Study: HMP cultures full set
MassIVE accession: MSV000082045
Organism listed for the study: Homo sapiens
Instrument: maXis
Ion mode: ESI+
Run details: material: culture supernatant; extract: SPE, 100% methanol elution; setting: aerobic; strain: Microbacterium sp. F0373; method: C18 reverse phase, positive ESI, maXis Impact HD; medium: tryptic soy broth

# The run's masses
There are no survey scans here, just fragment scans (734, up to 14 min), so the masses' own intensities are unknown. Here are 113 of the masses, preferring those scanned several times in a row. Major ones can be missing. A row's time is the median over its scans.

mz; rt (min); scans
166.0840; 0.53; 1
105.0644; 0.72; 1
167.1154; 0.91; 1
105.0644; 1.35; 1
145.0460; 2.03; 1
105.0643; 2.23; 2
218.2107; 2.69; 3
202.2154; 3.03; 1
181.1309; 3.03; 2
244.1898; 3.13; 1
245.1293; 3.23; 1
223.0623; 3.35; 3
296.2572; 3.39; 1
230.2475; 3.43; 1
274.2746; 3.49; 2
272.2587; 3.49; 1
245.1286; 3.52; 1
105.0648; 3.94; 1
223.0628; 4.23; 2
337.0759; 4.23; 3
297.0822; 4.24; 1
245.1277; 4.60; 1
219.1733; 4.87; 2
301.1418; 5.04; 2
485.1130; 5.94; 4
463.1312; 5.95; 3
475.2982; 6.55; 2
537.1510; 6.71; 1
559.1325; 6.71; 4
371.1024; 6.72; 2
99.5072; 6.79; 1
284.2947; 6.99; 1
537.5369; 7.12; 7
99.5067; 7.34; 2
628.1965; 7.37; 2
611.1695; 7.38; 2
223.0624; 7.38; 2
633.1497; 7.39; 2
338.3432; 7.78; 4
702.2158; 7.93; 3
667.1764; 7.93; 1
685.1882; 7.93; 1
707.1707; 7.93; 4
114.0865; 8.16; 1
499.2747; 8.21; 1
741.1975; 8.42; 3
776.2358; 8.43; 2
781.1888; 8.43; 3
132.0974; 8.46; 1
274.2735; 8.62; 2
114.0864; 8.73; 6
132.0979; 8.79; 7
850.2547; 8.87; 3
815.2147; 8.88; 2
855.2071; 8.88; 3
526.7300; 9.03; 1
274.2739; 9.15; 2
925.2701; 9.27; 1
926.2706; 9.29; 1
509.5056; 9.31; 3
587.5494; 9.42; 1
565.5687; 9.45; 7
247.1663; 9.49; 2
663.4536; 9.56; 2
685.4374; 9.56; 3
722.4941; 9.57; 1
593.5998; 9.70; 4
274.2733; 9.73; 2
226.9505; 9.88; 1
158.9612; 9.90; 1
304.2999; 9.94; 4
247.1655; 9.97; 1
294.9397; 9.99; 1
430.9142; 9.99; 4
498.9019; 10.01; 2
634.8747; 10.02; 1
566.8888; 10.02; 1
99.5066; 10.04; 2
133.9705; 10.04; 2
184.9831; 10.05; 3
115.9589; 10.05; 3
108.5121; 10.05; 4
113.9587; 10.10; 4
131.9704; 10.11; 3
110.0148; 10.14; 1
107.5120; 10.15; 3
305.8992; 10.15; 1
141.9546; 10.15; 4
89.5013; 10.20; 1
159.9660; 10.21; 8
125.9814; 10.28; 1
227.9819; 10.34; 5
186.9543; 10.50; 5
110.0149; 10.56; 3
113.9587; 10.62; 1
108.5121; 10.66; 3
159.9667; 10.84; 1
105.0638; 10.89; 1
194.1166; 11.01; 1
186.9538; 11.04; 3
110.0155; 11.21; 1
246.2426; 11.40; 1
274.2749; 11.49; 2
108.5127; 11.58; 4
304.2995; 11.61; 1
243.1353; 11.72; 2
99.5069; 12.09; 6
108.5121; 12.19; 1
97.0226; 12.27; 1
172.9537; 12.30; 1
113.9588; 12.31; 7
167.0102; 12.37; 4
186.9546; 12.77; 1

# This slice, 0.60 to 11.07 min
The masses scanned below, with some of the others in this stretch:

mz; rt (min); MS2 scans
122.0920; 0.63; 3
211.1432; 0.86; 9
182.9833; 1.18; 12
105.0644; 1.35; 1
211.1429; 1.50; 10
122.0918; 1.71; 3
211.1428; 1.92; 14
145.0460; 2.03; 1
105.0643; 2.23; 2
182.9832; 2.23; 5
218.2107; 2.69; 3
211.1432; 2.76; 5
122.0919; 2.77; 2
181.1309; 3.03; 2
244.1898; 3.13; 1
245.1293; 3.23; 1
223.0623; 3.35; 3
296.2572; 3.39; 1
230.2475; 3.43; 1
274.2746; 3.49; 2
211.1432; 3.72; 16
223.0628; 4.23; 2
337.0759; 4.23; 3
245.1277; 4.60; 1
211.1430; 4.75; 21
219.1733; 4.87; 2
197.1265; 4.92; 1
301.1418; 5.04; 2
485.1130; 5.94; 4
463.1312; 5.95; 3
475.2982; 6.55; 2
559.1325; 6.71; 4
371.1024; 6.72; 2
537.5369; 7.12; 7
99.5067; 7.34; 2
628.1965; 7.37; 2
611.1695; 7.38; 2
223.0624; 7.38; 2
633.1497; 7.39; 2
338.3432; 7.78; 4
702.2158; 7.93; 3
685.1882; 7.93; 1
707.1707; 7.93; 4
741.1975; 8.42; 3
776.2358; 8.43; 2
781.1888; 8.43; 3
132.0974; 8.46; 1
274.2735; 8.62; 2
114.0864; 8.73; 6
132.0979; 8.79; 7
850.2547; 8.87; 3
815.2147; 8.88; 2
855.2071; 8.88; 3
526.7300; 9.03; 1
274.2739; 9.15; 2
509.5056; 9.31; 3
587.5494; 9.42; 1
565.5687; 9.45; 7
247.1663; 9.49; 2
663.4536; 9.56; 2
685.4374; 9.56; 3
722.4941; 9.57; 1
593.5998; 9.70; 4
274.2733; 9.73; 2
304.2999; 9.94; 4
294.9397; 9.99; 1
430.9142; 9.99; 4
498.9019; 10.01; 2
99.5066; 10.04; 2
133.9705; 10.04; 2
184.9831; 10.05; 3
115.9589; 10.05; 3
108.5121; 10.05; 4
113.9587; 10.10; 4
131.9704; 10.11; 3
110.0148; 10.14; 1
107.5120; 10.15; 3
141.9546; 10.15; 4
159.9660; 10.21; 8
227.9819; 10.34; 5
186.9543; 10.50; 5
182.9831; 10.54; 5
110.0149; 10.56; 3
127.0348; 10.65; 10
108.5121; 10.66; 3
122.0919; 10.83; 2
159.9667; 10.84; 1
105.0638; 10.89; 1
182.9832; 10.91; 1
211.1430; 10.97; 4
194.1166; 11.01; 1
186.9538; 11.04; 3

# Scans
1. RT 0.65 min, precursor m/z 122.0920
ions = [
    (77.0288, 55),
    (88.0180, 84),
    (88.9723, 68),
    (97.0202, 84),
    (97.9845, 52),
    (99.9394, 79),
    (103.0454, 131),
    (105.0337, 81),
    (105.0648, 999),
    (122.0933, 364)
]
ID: Candidate ion formulas, none certain: C3H12N3O2+, score 0.78. The first would be C3H11N3O2 as [M+H]+. Losses from the precursor: NH3 to 105.0648.

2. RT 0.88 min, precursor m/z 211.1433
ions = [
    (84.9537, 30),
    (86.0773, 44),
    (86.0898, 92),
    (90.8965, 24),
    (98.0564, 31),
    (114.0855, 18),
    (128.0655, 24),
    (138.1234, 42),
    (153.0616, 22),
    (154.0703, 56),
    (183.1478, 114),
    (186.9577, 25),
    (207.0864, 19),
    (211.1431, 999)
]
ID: Tentative composition C11H19N2O2+.

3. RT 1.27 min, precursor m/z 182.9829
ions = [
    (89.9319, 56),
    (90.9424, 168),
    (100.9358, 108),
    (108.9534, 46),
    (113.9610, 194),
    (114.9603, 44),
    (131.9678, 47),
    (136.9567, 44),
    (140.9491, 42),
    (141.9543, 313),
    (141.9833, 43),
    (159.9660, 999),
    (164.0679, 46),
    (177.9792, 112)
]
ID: Reads as inorganic or metal-containing ion. Estimated probability 0.80.

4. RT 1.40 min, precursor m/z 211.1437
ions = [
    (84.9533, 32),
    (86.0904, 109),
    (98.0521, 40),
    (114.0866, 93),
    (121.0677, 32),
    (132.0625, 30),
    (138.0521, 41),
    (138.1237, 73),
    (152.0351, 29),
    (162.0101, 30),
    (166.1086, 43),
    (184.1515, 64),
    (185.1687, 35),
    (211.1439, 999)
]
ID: Tentative composition C11H19N2O2+.

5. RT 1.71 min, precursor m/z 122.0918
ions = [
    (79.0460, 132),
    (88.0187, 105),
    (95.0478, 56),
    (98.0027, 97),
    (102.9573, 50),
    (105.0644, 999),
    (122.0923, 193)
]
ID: Candidate ion formulas, none certain: C3H12N3O2+, score 0.76. The first would be C3H11N3O2 as [M+H]+. Losses from the precursor: NH3 to 105.0644.

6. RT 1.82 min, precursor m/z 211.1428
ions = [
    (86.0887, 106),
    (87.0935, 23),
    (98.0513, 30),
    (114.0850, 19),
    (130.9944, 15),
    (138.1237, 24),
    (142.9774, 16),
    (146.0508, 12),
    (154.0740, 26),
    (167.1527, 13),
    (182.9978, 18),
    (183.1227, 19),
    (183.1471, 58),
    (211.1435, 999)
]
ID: Tentative composition C11H19N2O2+. A better scan would help confirm this.

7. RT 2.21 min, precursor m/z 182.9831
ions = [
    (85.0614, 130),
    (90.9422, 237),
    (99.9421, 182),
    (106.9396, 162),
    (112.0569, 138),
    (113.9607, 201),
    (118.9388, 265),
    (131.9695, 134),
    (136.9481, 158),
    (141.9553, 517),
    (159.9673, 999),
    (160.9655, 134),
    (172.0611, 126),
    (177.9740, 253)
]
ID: Reads as inorganic or metal-containing ion. A better scan would help confirm this. Estimated probability 0.76.

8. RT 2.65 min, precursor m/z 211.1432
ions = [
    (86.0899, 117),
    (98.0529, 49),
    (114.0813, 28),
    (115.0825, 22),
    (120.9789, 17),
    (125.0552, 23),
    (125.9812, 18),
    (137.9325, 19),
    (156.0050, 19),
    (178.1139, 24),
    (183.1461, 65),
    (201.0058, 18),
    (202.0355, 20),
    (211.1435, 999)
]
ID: The ion is C11H19N2O2+. A better scan would help confirm this.

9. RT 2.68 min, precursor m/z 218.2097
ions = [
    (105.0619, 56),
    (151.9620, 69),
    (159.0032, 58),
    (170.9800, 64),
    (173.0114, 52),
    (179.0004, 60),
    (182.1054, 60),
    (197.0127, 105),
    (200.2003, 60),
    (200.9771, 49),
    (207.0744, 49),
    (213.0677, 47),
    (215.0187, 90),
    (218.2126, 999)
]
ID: Tentative composition C12H28NO2+. A better scan would help confirm this.

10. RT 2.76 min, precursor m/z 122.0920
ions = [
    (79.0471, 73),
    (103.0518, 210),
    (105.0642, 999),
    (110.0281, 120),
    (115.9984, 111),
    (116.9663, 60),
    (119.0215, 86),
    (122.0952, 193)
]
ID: Tentative composition C3H12N3O2+. A better scan would help confirm this.

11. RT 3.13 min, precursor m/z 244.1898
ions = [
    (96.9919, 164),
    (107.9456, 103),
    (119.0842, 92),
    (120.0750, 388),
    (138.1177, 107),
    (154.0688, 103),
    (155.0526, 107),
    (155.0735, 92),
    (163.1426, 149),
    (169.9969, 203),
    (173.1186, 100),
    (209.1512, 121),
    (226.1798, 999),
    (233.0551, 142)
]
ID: Ion C13H26NO3+, likely [M+H]+ of C13H25NO3; structure open. Some main peaks are unassigned, so the spectrum may be mixed.

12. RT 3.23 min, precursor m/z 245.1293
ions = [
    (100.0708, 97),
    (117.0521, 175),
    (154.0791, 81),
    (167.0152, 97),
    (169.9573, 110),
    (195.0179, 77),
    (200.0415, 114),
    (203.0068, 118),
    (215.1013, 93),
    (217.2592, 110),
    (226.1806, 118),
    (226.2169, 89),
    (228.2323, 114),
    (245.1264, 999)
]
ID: Tentative composition C14H17N2O2+. A better scan would help confirm this.

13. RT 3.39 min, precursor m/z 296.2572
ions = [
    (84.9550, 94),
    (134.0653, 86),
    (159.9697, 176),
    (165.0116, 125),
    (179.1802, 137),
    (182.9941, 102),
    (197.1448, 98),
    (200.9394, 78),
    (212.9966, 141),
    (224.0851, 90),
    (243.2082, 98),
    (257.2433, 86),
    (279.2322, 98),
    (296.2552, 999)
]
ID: Tentative composition C16H35NNaO2+. Another ion of the same compound would help confirm this.

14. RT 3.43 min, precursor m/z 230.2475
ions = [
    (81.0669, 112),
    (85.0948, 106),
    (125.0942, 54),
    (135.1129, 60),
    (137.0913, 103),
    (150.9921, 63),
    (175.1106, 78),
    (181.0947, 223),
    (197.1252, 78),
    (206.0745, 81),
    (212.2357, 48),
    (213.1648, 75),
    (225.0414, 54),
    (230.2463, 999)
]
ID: The ion is C14H32NO+. A better scan would help confirm this.

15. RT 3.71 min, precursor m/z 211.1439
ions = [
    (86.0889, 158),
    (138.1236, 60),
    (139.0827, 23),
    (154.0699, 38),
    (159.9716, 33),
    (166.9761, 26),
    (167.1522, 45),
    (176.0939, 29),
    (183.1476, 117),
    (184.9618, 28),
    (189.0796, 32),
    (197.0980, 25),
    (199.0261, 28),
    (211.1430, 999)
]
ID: Ion C11H19N2O2+, likely [M+H]+ of C11H18N2O2; structure open.

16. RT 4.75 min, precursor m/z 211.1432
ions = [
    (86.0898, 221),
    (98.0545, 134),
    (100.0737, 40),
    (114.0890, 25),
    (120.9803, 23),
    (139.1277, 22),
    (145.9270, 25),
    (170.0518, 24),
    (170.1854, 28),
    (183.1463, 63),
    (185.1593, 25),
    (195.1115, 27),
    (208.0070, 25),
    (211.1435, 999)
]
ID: Tentative composition C11H19N2O2+.

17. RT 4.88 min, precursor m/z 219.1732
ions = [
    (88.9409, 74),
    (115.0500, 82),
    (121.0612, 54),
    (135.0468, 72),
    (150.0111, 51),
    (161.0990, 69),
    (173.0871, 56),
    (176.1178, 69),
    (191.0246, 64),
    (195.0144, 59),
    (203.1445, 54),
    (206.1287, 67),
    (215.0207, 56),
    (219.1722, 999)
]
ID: Tentative composition C15H23O+. A better scan would help confirm this.

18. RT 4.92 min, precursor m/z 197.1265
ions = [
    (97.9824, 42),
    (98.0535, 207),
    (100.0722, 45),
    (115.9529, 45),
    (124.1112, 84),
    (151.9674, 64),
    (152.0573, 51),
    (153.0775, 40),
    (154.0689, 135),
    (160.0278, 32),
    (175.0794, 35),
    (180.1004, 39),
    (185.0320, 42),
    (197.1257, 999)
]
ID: Losses from the precursor: NH3 to 180.1004.

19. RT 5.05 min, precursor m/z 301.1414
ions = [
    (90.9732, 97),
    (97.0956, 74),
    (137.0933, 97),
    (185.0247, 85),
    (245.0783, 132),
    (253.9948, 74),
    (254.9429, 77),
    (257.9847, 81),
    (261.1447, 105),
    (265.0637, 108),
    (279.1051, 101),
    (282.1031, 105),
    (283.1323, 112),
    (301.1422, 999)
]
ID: Tentative composition C16H22NaO4+. A better scan would help confirm this.

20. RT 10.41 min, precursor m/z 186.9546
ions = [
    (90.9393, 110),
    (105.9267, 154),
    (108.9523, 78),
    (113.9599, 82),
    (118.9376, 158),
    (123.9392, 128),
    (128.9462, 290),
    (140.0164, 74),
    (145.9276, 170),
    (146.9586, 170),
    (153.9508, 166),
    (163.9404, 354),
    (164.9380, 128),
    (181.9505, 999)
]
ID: Reads as inorganic or metal-containing ion. A better scan would help confirm this. Estimated probability 0.72.

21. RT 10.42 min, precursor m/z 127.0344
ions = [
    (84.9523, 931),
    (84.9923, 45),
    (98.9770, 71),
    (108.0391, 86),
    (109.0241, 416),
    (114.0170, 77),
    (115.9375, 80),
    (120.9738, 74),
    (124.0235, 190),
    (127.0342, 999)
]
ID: Losses from the precursor: H2O to 109.0241.

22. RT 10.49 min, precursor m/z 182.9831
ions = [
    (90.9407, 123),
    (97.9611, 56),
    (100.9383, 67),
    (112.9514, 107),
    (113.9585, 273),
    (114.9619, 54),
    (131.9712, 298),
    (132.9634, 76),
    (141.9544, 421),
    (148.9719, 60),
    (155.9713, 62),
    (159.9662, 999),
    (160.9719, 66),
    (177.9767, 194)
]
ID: Reads as inorganic or metal-containing ion. Estimated probability 0.80.

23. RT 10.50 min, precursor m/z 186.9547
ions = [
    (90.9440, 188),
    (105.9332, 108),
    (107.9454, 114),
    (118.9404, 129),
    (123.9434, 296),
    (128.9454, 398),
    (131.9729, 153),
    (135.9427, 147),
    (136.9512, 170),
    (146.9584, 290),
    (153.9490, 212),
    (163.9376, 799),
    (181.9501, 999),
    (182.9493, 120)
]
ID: Reads as inorganic or metal-containing ion. A better scan would help confirm this. Estimated probability 0.77.

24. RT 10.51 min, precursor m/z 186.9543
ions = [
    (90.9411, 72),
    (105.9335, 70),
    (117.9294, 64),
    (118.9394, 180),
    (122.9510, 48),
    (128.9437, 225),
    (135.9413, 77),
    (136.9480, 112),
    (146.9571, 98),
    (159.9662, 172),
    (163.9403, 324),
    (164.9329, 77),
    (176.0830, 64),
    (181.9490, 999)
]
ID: Reads as inorganic or metal-containing ion. A better scan would help confirm this. Estimated probability 0.74.

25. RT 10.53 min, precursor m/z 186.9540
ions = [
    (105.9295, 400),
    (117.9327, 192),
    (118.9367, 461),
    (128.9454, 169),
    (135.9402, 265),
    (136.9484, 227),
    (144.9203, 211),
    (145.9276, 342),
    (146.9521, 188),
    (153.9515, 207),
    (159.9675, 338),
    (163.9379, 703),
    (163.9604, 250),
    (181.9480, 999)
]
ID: Reads as inorganic or metal-containing ion. A better scan would help confirm this. Estimated probability 0.73.

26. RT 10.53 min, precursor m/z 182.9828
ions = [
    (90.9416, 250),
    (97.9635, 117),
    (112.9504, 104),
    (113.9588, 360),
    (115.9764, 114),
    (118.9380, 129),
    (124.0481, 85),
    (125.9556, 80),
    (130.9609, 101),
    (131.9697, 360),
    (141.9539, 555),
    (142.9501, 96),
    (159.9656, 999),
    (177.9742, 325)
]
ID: Reads as inorganic or metal-containing ion. Estimated probability 0.80.

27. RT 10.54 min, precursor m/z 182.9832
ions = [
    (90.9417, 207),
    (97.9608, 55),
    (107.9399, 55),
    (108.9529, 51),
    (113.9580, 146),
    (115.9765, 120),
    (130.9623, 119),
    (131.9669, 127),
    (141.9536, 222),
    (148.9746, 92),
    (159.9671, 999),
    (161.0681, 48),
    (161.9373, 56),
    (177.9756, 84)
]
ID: Reads as inorganic or metal-containing ion. Estimated probability 0.80.

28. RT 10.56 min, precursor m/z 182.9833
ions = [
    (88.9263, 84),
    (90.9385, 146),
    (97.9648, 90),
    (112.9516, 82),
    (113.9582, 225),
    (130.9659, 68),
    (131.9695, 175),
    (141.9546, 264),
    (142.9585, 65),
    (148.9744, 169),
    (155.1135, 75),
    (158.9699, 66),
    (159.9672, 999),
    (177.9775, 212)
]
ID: Reads as inorganic or metal-containing ion. Estimated probability 0.80.

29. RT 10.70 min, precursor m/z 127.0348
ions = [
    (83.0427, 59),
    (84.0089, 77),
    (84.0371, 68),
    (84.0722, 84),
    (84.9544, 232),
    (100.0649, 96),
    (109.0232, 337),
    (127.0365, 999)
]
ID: Losses from the precursor: H2O to 109.0232.

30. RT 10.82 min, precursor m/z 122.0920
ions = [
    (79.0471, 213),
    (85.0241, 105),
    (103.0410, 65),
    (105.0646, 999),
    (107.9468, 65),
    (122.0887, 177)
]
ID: Candidate ion formulas, none certain: C3H12N3O2+, score 0.71. The first would be C3H11N3O2 as [M+H]+. Losses from the precursor: NH3 to 105.0646.

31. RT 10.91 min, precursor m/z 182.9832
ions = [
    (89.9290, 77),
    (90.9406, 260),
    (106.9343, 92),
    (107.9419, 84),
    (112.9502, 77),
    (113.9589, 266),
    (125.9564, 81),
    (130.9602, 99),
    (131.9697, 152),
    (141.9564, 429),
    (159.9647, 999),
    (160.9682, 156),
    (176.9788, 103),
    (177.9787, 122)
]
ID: Reads as inorganic or metal-containing ion. Estimated probability 0.80.

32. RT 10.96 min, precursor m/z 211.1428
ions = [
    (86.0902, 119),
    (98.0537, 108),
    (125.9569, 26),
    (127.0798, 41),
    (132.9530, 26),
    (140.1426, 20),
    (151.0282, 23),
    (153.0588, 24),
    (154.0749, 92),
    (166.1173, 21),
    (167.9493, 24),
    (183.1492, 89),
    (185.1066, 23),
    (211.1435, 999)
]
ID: The ion is C11H19N2O2+. A better scan would help confirm this.

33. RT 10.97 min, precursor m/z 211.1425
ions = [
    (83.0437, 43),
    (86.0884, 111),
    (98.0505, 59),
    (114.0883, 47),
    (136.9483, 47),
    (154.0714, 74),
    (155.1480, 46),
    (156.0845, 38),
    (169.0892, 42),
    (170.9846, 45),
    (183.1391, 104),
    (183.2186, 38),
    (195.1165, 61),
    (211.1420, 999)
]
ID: The ion is C11H19N2O2+. A better scan would help confirm this.

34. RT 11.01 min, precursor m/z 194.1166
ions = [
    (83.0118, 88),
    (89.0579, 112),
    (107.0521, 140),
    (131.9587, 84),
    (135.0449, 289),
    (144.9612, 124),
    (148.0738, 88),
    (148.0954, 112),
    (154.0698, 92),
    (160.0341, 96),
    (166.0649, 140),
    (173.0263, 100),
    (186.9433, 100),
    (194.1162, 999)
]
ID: Tentative composition C11H16NO2+. A better scan would help confirm this.

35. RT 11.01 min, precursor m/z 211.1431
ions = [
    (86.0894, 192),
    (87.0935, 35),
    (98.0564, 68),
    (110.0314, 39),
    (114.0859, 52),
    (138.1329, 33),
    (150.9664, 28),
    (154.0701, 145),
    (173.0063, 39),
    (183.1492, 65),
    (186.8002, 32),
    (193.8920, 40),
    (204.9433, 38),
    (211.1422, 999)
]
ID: Tentative composition C11H19N2O2+.

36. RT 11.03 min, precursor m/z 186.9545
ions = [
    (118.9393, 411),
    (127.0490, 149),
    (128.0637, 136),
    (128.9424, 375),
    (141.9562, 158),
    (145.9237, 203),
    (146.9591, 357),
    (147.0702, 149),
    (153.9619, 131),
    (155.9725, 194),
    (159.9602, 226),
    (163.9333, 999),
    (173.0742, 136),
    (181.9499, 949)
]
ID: Reads as inorganic or metal-containing ion. A better scan would help confirm this. Estimated probability 0.71.

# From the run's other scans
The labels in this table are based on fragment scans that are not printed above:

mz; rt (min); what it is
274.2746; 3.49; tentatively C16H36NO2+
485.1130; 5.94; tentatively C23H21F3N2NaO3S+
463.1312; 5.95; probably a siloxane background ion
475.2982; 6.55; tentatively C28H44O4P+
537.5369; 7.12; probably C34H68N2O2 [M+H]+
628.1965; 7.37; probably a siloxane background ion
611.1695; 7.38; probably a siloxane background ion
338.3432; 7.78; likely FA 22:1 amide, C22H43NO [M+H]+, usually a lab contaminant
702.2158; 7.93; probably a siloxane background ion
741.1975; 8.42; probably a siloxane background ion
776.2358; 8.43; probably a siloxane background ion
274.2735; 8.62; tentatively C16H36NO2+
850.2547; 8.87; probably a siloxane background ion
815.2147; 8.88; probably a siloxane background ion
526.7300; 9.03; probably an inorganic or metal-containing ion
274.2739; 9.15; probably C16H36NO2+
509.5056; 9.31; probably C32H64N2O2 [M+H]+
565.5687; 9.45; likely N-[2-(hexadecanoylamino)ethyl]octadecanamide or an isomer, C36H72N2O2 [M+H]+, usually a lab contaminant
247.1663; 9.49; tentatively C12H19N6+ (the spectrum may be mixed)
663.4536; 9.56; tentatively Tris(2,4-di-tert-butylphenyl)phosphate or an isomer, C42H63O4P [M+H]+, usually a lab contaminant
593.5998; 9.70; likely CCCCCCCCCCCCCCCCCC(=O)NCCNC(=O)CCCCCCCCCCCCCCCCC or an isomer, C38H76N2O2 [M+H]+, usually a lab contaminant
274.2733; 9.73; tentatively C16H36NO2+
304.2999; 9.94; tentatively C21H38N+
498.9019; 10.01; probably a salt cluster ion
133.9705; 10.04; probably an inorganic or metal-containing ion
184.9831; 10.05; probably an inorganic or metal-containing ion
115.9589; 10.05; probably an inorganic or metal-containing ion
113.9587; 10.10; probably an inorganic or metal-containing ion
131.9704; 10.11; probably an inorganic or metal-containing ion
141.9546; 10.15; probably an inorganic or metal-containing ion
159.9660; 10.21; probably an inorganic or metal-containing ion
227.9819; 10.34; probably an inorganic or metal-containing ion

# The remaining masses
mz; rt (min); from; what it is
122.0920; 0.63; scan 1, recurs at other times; not assigned (perhaps background, or a peak's tail)
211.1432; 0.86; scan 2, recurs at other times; tentatively C11H19N2O2+ (perhaps background, or a peak's tail)
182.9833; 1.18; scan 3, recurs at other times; probably an inorganic or metal-containing ion (perhaps background, or a peak's tail)
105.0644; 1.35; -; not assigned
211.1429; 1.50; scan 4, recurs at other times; tentatively C11H19N2O2+ (perhaps background, or a peak's tail)
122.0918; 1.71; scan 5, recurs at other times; not assigned (perhaps background, or a peak's tail)
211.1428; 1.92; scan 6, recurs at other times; tentatively C11H19N2O2+ (perhaps background, or a peak's tail)
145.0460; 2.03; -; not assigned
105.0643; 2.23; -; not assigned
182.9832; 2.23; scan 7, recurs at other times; probably an inorganic or metal-containing ion (perhaps background, or a peak's tail)
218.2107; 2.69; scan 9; tentatively C12H28NO2+
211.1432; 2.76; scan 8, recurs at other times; probably C11H19N2O2+ (perhaps background, or a peak's tail)
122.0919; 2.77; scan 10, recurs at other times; tentatively C3H12N3O2+ (perhaps background, or a peak's tail)
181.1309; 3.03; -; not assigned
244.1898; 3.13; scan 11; probably C13H25NO3 [M+H]+ (the spectrum may be mixed)
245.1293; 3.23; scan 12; tentatively C14H17N2O2+
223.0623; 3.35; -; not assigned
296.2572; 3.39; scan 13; tentatively C16H35NNaO2+
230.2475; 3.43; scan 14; probably C14H32NO+
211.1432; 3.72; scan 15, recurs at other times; probably C11H18N2O2 [M+H]+ (perhaps background, or a peak's tail)
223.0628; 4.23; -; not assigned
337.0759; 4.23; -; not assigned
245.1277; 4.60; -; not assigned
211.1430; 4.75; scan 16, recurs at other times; tentatively C11H19N2O2+ (perhaps background, or a peak's tail)
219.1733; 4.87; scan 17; tentatively C15H23O+
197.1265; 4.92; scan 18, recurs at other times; not assigned (perhaps background, or a peak's tail)
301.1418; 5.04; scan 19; tentatively C16H22NaO4+
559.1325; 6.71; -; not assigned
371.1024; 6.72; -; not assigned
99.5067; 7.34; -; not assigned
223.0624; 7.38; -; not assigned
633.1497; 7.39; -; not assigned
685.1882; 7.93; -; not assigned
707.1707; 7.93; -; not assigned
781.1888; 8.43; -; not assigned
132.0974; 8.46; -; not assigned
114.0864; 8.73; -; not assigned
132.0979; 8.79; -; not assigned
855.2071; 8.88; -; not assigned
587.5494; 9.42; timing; probably [M+Na]+ of the molecule that gives 565.5687 (likely N-[2-(hexadecanoylamino)ethyl]octadecanamide or an isomer), usually a lab contaminant
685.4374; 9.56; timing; probably [M+Na]+ of the molecule that gives 663.4536 (tentatively Tris(2,4-di-tert-butylphenyl)phosphate or an isomer), usually a lab contaminant
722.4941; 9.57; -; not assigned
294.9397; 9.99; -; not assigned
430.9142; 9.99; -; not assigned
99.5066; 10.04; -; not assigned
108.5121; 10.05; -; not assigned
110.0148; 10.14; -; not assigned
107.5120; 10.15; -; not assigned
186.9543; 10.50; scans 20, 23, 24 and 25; probably an inorganic or metal-containing ion
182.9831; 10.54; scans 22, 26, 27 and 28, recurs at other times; probably an inorganic or metal-containing ion (perhaps background, or a peak's tail)
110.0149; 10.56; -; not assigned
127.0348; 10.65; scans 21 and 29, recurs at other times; not assigned (perhaps background, or a peak's tail)
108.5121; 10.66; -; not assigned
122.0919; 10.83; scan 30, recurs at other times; not assigned (perhaps background, or a peak's tail)
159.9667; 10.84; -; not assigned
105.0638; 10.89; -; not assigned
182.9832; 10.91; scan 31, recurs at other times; probably an inorganic or metal-containing ion (perhaps background, or a peak's tail)
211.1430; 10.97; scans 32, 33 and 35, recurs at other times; probably C11H19N2O2+ (perhaps background, or a peak's tail)
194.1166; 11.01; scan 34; tentatively C11H16NO2+
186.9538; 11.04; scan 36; probably an inorganic or metal-containing ion

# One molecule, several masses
- At 9.45 min, 2 masses probably come from one molecule, likely N-[2-(hexadecanoylamino)ethyl]octadecanamide or an isomer (C36H72N2O2), usually a lab contaminant: 565.5687 [M+H]+ and 587.5494 [M+Na]+.
- At 9.56 min, 2 masses probably come from one molecule, tentatively Tris(2,4-di-tert-butylphenyl)phosphate or an isomer (C42H63O4P), usually a lab contaminant: 663.4536 [M+H]+ and 685.4374 [M+Na]+.